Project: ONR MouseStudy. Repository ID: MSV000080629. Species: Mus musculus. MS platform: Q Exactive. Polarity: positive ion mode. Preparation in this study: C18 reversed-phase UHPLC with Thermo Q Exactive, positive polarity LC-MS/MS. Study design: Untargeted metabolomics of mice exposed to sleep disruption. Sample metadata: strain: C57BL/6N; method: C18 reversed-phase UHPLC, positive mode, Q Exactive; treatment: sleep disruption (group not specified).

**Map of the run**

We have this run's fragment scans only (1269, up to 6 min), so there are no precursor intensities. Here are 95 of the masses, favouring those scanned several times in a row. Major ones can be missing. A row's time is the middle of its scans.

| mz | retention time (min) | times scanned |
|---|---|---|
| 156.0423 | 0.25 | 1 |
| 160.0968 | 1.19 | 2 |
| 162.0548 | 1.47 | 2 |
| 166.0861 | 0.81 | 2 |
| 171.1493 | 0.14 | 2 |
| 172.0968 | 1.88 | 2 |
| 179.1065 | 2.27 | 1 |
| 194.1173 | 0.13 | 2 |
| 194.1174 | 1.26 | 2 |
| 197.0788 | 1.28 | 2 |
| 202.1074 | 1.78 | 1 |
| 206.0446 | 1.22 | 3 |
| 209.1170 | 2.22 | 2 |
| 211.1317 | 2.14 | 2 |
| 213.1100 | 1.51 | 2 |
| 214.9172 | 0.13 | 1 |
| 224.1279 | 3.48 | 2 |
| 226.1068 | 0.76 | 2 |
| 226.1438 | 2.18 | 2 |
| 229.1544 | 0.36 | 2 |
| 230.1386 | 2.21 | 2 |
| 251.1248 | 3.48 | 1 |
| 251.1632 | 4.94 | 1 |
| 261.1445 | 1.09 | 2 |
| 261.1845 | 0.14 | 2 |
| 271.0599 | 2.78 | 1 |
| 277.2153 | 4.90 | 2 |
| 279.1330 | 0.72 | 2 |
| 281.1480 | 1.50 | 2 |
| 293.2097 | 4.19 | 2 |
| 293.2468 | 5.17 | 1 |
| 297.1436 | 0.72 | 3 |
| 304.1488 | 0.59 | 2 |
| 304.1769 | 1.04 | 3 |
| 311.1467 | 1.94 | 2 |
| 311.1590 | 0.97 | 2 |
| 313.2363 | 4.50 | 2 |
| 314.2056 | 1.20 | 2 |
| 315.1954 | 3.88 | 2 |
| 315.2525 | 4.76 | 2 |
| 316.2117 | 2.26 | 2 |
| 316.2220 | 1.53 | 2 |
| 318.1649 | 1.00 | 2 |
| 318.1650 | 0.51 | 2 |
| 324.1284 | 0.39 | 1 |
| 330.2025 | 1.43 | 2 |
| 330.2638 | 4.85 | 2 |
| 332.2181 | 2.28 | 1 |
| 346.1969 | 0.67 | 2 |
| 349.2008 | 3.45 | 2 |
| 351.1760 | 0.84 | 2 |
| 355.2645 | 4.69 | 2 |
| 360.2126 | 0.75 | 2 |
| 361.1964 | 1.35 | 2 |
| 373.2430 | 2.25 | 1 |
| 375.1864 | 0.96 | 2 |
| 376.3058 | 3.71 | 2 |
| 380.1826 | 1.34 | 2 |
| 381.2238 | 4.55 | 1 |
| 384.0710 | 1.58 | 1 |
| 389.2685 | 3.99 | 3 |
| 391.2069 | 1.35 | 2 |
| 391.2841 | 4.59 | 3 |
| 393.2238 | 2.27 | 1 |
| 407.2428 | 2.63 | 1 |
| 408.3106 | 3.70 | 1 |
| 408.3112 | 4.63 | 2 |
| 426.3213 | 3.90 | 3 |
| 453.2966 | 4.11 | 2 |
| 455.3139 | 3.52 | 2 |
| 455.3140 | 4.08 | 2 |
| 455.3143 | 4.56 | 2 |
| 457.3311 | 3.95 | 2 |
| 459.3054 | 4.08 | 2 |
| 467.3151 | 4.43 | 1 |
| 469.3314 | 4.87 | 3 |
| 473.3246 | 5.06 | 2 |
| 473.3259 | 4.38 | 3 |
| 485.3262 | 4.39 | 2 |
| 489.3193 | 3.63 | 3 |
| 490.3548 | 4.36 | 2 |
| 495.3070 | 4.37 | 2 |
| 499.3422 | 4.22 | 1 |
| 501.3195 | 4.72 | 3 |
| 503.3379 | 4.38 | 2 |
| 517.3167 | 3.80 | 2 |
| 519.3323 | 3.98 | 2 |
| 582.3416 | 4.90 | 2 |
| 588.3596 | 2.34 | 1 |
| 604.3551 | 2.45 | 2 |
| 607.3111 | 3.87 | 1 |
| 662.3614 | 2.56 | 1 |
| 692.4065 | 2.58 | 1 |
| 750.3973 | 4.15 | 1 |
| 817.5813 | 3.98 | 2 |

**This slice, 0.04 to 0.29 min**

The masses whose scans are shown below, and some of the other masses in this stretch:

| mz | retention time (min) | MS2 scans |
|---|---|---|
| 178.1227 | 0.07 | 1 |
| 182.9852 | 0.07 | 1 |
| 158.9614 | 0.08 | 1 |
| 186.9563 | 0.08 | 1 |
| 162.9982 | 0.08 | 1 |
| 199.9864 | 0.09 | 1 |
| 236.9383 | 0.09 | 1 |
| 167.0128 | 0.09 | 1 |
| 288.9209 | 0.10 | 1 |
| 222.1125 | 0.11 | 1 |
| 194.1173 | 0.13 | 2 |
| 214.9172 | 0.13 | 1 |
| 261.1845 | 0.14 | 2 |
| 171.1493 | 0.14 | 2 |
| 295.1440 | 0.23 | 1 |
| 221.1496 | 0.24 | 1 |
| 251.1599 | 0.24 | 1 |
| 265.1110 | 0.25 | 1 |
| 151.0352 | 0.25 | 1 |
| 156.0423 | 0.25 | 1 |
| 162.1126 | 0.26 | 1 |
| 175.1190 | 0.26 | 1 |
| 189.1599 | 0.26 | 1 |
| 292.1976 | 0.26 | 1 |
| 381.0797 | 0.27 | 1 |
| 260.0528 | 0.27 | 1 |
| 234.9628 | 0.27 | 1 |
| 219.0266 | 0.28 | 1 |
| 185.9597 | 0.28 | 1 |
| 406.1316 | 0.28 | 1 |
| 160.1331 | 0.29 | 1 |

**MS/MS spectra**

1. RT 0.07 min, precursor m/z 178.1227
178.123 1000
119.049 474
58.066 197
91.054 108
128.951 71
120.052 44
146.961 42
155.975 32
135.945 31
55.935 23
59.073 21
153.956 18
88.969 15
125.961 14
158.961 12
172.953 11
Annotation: Assigned ions: 119.049 C8H7O+, 91.054 C7H7+, 58.066 C3H8N+. [M]+ of C11H16NO; a weak lead is trimethyl(phenacyl)azanium, C[N+](C)(C)CC(=O)c1ccccc1 or something close to it. Confidence 0.51.
Ranked candidates for C11H16NO [M]+:
- trimethyl(phenacyl)azanium, C[N+](C)(C)CC(=O)c1ccccc1, p=0.44
- not listed, p=0.56

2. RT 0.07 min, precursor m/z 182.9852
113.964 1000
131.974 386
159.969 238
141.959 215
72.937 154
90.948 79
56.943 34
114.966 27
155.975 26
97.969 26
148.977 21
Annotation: Likely inorganic or metal-containing ion. Confidence 0.80.

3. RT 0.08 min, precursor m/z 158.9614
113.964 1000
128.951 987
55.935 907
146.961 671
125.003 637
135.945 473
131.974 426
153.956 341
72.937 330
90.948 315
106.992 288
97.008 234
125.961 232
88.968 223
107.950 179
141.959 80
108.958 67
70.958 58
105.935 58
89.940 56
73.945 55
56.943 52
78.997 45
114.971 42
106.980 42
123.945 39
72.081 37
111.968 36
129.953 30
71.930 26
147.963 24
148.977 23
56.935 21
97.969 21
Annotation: Likely salt cluster ion. Confidence 0.80.

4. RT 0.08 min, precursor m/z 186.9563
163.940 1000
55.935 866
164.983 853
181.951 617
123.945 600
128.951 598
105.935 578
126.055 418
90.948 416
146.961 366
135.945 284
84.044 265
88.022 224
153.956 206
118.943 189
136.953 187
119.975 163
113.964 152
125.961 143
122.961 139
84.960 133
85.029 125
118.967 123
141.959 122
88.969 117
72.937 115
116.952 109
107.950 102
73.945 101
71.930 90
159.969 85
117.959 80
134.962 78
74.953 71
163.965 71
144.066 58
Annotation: Likely inorganic or metal-containing ion. Confidence 0.80.

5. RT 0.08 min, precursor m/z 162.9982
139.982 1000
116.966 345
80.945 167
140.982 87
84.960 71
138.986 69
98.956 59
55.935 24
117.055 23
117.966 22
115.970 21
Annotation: Likely inorganic or metal-containing ion. Confidence 0.80.

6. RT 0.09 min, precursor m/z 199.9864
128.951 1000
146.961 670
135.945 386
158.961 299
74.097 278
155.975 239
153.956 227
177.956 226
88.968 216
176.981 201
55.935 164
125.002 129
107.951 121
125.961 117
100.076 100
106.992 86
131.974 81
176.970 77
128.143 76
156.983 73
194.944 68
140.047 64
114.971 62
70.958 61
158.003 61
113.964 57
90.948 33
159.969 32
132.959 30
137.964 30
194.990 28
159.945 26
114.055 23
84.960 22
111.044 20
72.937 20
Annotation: Likely inorganic or metal-containing ion. Confidence 0.80.

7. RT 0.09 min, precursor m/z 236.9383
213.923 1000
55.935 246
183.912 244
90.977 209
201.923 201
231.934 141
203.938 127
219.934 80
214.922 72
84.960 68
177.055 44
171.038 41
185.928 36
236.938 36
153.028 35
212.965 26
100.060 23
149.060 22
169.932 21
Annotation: Likely inorganic or metal-containing ion. Confidence 0.80.

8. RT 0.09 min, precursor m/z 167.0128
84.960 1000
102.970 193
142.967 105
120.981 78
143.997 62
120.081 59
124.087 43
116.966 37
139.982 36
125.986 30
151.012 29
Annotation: Probably not a sample metabolite as such: calcium adduct ion, CaC5H7N2O2+. Confidence 0.86.

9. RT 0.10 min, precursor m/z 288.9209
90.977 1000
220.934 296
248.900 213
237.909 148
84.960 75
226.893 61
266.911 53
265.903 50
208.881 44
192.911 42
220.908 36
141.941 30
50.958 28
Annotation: Likely inorganic or metal-containing ion. Confidence 0.80.

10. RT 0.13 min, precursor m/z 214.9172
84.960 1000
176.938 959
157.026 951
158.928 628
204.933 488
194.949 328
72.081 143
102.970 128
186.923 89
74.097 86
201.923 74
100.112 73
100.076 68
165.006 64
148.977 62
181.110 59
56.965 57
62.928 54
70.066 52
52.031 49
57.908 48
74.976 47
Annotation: Likely inorganic or metal-containing ion. Confidence 0.80.

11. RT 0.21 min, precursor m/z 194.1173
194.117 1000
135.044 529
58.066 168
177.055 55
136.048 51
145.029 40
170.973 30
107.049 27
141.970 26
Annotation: Peaks explained: 135.044 C8H7O2+, 107.049 C7H7O+, 58.066 C3H8N+. [M]+ of C11H16NO2; best candidate, uncertain: (4-carboxyphenyl)methyl-trimethylazanium, C[N+](C)(C)Cc1ccc(C(=O)O)cc1. Confidence 0.55.
Ranked candidates for C11H16NO2 [M]+:
- (4-carboxyphenyl)methyl-trimethylazanium, C[N+](C)(C)Cc1ccc(C(=O)O)cc1, p=0.55
- (3-carboxyphenyl)methyl-trimethylazanium, C[N+](C)(C)Cc1cccc(C(=O)O)c1, p=0.06
- not listed, p=0.39

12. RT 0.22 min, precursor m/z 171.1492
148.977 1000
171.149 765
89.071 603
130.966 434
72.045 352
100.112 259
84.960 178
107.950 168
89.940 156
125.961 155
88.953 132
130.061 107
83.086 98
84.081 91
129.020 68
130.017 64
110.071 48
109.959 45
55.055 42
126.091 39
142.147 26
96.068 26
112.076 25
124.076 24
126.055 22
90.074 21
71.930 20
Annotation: Peaks explained: 100.112 C6H14N+, 89.071 C3H9N2O+, 84.081 C5H10N+, 83.086 C6H11+, 72.045 C3H6NO+, 55.055 C4H7+. Likely formula C9H18N2O ([M+H]+, ion C9H19N2O+). Some main peaks are unassigned, so the spectrum may be mixed.

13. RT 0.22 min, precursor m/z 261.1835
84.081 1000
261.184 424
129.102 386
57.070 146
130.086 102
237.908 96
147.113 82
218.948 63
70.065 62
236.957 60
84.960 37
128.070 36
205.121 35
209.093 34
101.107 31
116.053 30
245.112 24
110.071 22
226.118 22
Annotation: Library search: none. Formula: undetermined. Fragments with one fitting formula: 84.081 C5H10N+, 70.065 C4H8N+, 57.070 C4H9+.

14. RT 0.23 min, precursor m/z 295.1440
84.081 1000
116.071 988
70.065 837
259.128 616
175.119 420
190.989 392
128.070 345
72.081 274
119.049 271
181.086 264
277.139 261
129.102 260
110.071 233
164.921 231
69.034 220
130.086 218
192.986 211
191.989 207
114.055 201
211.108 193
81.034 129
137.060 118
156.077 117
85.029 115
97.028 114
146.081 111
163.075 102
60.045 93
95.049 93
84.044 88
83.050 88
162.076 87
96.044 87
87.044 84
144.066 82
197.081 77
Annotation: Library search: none. Tentative formulas, best first: C18H19N2O2+ 0.23. Fragments with one fitting formula: 129.102 C6H13N2O+, 116.071 C5H10NO2+, 84.081 C5H10N+, 72.081 C4H10N+, 70.065 C4H8N+.

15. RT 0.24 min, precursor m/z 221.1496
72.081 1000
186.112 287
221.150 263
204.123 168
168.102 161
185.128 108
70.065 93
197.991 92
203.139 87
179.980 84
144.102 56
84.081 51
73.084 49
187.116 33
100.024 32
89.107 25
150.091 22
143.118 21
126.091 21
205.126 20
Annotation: Assigned ions: 186.112 C9H16NO3+, 72.081 C4H10N+. Likely formula C9H20N2O4 ([M+H]+, ion C9H21N2O4+). Confidence 0.97.
Ranked candidates for C9H20N2O4 [M+H]+:
- NCCCCNCC(=O)C(O)C(O)CO (in silico), p=0.18
- 2-(4-aminobutylamino)oxane-3,4,5-triol, NCCCCNC1OCC(O)C(O)C1O, p=0.07
- not listed, p=0.75

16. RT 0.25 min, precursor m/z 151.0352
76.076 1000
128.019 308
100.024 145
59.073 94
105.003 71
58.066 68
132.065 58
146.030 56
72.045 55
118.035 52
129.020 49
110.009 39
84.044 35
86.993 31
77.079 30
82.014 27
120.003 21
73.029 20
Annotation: Probably not a sample metabolite as such: magnesium adduct ion, MgC5H7N2O2+. A better scan would help confirm this. Confidence 0.77.

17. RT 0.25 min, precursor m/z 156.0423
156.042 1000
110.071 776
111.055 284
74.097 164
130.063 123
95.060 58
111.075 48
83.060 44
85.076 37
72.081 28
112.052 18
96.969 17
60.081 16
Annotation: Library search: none. Formula: undetermined.

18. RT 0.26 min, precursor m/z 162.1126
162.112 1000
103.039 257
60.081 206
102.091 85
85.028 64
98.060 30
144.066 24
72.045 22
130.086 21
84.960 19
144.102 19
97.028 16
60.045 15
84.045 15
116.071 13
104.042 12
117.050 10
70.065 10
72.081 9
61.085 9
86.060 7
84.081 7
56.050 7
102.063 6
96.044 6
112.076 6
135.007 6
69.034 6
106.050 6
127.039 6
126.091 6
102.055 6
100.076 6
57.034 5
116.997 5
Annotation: Assigned product ions: 103.039 C4H7O3+, 102.091 C5H12NO+, 98.060 C5H8NO+, 85.028 C4H5O2+, 72.045 C3H6NO+, 60.081 C3H10N+. The ion is C7H16NO3+. Confidence 1.00.

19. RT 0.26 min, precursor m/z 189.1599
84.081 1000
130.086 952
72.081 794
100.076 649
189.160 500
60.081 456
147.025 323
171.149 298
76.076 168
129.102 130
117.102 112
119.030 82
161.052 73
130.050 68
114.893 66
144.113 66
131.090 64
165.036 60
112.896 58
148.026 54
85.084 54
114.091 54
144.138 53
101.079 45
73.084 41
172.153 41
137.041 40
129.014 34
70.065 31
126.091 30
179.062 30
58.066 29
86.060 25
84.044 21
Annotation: Peaks explained: 171.149 C9H19N2O+, 130.086 C6H12NO2+, 100.076 C5H10NO+, 84.081 C5H10N+, 72.081 C4H10N+, 60.081 C3H10N+. The ion is C9H21N2O2+. Confidence 1.00.

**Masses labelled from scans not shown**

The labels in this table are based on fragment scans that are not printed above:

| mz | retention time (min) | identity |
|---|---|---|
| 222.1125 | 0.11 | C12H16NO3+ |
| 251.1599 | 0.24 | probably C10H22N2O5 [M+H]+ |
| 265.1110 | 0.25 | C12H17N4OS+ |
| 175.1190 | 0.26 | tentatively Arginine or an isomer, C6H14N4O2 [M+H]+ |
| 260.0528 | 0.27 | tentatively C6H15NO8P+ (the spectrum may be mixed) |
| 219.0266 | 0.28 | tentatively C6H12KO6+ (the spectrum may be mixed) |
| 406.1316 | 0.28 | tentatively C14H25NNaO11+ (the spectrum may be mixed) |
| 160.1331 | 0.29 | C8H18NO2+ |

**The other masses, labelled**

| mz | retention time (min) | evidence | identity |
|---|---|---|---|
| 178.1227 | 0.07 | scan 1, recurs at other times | tentatively trimethyl(phenacyl)azanium or an isomer, C11H16NO [M]+ (perhaps background, or a peak's tail) |
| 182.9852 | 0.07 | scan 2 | probably an inorganic or metal-containing ion |
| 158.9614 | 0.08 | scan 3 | probably a salt cluster ion |
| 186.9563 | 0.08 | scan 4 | probably an inorganic or metal-containing ion |
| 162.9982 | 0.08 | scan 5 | probably an inorganic or metal-containing ion |
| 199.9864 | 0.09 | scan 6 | probably an inorganic or metal-containing ion |
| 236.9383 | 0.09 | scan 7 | probably an inorganic or metal-containing ion |
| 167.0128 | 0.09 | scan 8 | probably a calcium adduct ion |
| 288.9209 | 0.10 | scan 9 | probably an inorganic or metal-containing ion |
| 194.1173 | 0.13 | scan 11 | tentatively (4-carboxyphenyl)methyl-trimethylazanium, C11H16NO2 [M]+, usually a lab contaminant |
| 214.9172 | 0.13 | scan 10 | probably an inorganic or metal-containing ion |
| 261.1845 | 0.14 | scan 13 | unknown |
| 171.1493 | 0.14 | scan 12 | probably C9H18N2O [M+H]+ (the spectrum may be mixed) |
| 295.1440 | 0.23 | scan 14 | unknown |
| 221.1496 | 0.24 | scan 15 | probably C9H20N2O4 [M+H]+ |
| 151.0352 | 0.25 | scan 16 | probably a magnesium adduct ion |
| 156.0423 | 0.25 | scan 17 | unknown |
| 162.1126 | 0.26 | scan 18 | C7H16NO3+ |
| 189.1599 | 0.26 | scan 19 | C9H21N2O2+ |
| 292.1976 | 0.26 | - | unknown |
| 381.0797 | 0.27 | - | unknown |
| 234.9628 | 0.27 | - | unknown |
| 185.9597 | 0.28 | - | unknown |